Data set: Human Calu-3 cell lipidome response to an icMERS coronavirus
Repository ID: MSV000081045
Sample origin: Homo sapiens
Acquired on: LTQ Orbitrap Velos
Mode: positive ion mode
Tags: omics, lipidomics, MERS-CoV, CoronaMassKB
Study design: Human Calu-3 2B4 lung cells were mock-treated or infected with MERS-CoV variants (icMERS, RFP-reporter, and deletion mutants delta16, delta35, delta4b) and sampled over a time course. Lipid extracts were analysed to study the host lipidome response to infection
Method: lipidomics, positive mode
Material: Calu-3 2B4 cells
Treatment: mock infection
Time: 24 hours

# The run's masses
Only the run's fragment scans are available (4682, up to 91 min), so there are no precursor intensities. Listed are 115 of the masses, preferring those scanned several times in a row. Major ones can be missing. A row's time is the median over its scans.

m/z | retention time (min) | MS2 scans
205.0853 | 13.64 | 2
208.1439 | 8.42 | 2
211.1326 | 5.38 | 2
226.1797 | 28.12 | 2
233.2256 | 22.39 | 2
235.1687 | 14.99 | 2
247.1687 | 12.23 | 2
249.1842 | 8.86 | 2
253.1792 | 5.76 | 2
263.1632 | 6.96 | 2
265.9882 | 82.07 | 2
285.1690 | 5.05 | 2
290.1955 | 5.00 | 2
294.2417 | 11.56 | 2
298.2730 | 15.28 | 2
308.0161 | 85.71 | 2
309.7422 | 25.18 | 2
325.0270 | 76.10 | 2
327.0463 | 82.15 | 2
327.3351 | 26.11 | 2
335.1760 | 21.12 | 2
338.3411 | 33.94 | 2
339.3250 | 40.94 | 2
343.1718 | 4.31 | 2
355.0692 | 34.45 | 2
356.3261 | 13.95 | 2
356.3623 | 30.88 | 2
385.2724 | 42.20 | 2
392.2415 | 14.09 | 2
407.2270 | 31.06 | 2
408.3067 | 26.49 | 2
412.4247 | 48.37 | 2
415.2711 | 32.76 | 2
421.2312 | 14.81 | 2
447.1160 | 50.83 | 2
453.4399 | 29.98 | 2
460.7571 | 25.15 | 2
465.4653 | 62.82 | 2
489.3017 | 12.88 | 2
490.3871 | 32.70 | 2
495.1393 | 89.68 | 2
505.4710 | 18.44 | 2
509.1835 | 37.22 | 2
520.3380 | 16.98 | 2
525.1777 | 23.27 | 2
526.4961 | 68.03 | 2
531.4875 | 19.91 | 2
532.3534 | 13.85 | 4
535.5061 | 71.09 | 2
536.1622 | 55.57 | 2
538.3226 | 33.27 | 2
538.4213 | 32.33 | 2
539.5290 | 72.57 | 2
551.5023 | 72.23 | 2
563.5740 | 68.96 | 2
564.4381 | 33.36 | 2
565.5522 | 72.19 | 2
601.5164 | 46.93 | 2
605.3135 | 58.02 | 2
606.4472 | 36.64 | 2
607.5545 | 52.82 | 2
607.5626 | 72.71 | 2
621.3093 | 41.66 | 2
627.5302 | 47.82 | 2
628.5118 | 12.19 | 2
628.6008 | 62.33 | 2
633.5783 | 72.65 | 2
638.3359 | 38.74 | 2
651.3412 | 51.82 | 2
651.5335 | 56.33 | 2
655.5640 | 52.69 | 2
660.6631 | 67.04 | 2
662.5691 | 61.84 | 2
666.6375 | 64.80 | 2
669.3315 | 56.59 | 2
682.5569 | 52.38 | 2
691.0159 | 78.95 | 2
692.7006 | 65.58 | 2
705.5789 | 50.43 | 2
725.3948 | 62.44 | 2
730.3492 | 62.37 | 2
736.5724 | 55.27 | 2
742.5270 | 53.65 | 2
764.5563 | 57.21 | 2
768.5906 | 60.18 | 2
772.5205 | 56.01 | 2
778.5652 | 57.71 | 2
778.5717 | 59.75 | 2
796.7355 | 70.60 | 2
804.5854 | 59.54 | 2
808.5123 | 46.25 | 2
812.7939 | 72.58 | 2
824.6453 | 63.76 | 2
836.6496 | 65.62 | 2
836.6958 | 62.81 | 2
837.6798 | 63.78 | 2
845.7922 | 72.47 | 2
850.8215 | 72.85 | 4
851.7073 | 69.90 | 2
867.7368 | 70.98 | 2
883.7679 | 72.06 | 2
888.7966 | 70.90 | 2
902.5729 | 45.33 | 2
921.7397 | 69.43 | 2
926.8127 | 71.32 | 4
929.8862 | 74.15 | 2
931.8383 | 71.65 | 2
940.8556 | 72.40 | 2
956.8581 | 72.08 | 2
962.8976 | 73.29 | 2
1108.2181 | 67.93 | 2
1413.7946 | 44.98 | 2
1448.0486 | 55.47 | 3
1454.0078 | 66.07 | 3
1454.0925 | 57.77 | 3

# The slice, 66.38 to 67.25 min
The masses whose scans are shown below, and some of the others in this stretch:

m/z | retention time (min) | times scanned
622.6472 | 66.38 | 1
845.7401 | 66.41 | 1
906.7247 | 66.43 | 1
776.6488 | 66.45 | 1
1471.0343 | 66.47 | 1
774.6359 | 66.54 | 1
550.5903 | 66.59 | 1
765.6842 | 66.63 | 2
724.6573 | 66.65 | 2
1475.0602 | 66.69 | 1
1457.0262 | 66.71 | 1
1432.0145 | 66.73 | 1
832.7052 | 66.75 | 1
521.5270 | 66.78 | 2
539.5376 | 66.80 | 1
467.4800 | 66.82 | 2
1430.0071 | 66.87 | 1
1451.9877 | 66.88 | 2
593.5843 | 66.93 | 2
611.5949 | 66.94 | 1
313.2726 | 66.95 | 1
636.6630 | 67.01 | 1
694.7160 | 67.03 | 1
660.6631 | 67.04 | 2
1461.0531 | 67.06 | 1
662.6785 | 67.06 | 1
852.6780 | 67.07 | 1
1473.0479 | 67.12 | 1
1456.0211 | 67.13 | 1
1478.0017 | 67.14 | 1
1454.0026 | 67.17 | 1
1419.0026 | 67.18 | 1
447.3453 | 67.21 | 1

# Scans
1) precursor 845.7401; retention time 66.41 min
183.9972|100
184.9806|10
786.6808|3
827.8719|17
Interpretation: Tentative composition C49H102N2O6P+. A better scan would help confirm this. Some main peaks are unassigned, so the spectrum may be mixed.

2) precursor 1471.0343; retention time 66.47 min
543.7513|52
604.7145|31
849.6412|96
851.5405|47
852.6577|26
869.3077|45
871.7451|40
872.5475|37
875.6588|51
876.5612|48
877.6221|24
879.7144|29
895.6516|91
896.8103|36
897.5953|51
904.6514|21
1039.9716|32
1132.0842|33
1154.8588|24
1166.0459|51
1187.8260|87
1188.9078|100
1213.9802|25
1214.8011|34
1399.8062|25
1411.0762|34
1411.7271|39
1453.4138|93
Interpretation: Tentative composition C81H150NO17P2+. Some main peaks are unassigned, so the spectrum may be mixed.

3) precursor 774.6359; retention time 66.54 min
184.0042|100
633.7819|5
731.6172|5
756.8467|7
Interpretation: Tentative composition C44H89NO7P+. A better scan would help confirm this.

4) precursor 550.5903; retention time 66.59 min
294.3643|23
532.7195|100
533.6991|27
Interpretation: Reads as inorganic or metal-containing ion.

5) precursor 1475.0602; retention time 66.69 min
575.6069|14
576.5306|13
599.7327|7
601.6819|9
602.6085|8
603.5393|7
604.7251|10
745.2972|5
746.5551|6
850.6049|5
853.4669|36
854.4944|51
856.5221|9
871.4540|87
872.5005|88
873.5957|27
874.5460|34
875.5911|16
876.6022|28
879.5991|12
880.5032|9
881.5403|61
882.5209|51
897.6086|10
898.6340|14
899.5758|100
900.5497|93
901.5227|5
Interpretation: Tentative composition C81H152NO17P2+. What was isolated is the M+2 isotope of that ion.

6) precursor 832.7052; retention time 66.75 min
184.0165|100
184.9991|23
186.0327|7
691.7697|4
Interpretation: Tentatively the lipid PC O-40:1 (C48H96NO7P, [M+H]+). What was isolated is the M+2 isotope of that ion.

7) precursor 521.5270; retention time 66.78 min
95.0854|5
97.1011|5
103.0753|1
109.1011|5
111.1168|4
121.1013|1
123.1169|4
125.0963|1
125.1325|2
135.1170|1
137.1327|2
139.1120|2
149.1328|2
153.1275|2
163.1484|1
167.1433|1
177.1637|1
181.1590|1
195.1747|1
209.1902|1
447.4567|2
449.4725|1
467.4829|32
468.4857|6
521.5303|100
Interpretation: Reads as inorganic or metal-containing ion. A better scan would help confirm this.

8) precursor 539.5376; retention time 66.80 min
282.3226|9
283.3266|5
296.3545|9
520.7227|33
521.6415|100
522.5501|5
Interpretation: Reads as inorganic or metal-containing ion.

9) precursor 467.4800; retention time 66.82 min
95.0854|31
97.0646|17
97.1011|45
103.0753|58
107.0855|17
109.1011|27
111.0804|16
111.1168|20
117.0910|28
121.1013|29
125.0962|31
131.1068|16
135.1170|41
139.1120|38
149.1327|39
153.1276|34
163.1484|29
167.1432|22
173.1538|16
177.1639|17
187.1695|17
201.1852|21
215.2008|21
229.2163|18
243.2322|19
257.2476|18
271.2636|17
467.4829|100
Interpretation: Likely formula C31H62O2 ([M+H]+, ion C31H63O2+). Likely class: Fatty Acyls.
Candidates for C31H62O2 [M+H]+, with the chance of each: Methyl triacontanoate, CCCCCCCCCCCCCCCCCCCCCCCCCCCCCC(=O)OC: 12% | something else: 88%
Peak assignments: m/z 467.4829 C31H63O2+ (precursor) | m/z 271.2636 C17H35O2+ | m/z 257.2476 C16H33O2+ | m/z 243.2322 C15H31O2+ | m/z 229.2163 C14H29O2+ | m/z 215.2008 C13H27O2+ | m/z 201.1852 C12H25O2+ | m/z 187.1695 C11H23O2+ | m/z 177.1639 C13H21+ | m/z 173.1538 C10H21O2+ | m/z 167.1432 C11H19O+ | m/z 163.1484 C12H19+ | m/z 153.1276 C10H17O+ | m/z 149.1327 C11H17+ | m/z 139.1120 C9H15O+ | m/z 135.1170 C10H15+ | m/z 131.1068 C7H15O2+ | m/z 125.0962 C8H13O+ | m/z 121.1013 C9H13+ | m/z 117.0910 C6H13O2+ | m/z 111.1168 C8H15+ | m/z 111.0804 C7H11O+ | m/z 109.1011 C8H13+ | m/z 107.0855 C8H11+ | m/z 103.0753 C5H11O2+ | m/z 97.1011 C7H13+ | m/z 97.0646 C6H9O+ | m/z 95.0854 C7H11+

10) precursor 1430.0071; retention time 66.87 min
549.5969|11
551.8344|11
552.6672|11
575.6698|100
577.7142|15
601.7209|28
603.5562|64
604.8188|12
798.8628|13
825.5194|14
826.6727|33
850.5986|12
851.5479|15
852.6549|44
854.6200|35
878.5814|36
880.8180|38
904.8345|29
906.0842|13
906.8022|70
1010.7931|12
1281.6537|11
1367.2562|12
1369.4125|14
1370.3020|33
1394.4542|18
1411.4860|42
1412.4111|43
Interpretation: Tentative composition C79H147O17P2+. Another ion of the same compound would help confirm this. Some main peaks are unassigned, so the spectrum may be mixed.

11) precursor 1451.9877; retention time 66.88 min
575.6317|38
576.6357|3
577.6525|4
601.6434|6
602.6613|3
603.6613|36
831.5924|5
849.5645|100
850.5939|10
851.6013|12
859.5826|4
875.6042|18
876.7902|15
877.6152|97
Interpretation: Tentative composition C79H146NaO17P2+. A better scan would help confirm this. Some main peaks are unassigned, so the spectrum may be mixed.

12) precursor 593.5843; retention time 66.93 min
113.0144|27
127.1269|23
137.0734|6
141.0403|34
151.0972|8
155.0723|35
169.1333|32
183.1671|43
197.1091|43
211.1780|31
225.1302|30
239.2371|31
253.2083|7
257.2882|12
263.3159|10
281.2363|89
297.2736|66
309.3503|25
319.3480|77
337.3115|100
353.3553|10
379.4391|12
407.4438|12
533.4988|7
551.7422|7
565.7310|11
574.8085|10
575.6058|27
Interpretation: Tentative composition C39H77O3+. A better scan would help confirm this. Some main peaks are unassigned, so the spectrum may be mixed.

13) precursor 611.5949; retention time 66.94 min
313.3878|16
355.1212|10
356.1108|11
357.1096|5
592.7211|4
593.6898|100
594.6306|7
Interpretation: Tentative composition C39H79O4+. A better scan would help confirm this. Some main peaks are unassigned, so the spectrum may be mixed.

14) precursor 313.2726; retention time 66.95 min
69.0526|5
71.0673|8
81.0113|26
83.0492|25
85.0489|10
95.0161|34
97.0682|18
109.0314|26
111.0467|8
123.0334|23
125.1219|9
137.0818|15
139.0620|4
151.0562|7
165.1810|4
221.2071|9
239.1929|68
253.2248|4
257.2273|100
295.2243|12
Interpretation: Tentative composition C19H37O3+. Some main peaks are unassigned, so the spectrum may be mixed.

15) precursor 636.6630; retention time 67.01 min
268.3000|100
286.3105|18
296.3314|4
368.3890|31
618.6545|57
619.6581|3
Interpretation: Tentatively N-[(2S,3R)-3-hydroxyoctadecan-2-yl]tetracosanamide, CCCCCCCCCCCCCCCCCCCCCCCC(=O)NC(C)C(O)CCCCCCCCCCCCCCC or a related isomer (C42H85NO2, [M+H]+).
Peak assignments: m/z 618.6545 C42H84NO+ | m/z 368.3890 C24H50NO+ | m/z 286.3105 C18H40NO+ | m/z 268.3000 C18H38N+

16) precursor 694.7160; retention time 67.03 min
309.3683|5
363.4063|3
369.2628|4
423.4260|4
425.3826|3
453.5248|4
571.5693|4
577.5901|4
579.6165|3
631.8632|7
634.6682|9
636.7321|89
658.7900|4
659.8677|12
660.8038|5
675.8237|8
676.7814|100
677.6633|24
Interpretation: Reads as inorganic or metal-containing ion.

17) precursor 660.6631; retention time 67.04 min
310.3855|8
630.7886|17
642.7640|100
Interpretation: Tentative composition C44H86NO2+. A better scan would help confirm this.

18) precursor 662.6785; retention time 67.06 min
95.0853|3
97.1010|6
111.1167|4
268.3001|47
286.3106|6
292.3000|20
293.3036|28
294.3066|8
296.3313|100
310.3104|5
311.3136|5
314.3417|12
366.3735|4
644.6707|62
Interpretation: Composition C44H88NO2+; not identified further.
Peak assignments: m/z 644.6707 C44H86NO+ | m/z 314.3417 C20H44NO+ | m/z 310.3104 C20H40NO+ | m/z 296.3313 C20H42N+ | m/z 292.3000 C20H38N+ | m/z 286.3106 C18H40NO+ | m/z 268.3001 C18H38N+ | m/z 97.1010 C7H13+

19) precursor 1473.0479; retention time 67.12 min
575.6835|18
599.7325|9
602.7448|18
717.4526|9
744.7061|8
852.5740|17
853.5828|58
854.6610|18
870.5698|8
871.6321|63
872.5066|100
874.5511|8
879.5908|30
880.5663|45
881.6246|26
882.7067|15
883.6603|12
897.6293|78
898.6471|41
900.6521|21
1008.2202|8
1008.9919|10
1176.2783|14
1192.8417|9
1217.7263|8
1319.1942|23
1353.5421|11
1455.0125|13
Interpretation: Tentative composition C81H152NO17P2+. Some main peaks are unassigned, so the spectrum may be mixed.

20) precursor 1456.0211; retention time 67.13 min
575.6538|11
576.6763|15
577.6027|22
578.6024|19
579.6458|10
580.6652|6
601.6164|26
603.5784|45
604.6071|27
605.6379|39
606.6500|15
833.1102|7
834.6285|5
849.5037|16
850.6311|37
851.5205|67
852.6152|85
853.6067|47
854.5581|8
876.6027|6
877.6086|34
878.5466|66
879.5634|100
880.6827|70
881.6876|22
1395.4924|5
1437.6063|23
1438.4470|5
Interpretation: Tentative composition C81H149O17P2+. Another ion of the same compound would help confirm this. Some main peaks are unassigned, so the spectrum may be mixed.

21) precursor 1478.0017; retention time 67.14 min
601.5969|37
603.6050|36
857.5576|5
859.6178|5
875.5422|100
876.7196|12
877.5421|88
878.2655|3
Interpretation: Tentative composition C81H148NaO17P2+. Another ion of the same compound would help confirm this. Some main peaks are unassigned, so the spectrum may be mixed.

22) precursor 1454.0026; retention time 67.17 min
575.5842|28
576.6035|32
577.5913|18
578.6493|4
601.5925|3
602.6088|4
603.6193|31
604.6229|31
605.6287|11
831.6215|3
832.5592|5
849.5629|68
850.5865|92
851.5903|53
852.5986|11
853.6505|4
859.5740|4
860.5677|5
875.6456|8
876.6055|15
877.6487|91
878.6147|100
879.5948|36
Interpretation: Tentative composition C81H147O17P2+. Another ion of the same compound would help confirm this. Some main peaks are unassigned, so the spectrum may be mixed.

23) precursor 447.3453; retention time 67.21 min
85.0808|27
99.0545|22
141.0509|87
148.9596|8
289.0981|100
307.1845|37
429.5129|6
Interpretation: Tentative composition C28H47O4+. A better scan would help confirm this. Some main peaks are unassigned, so the spectrum may be mixed.

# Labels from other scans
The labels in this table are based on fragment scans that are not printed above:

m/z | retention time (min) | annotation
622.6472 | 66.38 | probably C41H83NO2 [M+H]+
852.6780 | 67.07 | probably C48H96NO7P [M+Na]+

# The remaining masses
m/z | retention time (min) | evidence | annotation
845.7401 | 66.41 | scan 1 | tentatively C49H102N2O6P+ (the spectrum may be mixed)
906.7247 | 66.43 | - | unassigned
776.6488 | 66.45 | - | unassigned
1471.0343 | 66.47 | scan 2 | tentatively C81H150NO17P2+ (the spectrum may be mixed)
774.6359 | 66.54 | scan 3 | tentatively C44H89NO7P+
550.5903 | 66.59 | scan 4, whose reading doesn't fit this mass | unassigned
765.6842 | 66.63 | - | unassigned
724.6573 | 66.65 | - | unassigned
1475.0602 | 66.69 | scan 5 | perhaps an isotope peak of C81H152NO17P2+
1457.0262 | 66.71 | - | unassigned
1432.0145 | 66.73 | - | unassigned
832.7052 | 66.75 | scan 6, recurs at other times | perhaps an isotope peak of C48H97NO7P+ (perhaps background, or a peak's tail)
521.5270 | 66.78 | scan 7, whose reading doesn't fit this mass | unassigned
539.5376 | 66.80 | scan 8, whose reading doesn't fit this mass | unassigned
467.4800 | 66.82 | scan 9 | probably C31H62O2 [M+H]+
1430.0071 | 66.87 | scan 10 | tentatively C79H147O17P2+ (the spectrum may be mixed)
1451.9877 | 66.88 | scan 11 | tentatively C79H146NaO17P2+ (the spectrum may be mixed)
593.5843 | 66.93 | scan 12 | tentatively C39H77O3+ (the spectrum may be mixed)
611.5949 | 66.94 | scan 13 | tentatively C39H79O4+ (the spectrum may be mixed)
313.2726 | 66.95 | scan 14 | tentatively C19H37O3+ (the spectrum may be mixed)
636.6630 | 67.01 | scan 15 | tentatively N-[(2S,3R)-3-hydroxyoctadecan-2-yl]tetracosanamide or an isomer, C42H85NO2 [M+H]+
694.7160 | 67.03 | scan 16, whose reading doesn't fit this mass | unassigned
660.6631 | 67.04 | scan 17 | tentatively C44H86NO2+
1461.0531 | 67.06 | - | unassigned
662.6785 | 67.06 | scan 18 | C44H88NO2+
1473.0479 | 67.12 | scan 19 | tentatively C81H152NO17P2+ (the spectrum may be mixed)
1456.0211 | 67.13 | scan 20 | tentatively C81H149O17P2+ (the spectrum may be mixed)
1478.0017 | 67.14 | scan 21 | tentatively C81H148NaO17P2+ (the spectrum may be mixed)
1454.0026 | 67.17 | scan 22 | tentatively C81H147O17P2+ (the spectrum may be mixed)
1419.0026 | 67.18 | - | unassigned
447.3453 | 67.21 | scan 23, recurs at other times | tentatively C28H47O4+ (the spectrum may be mixed) (perhaps background, or a peak's tail)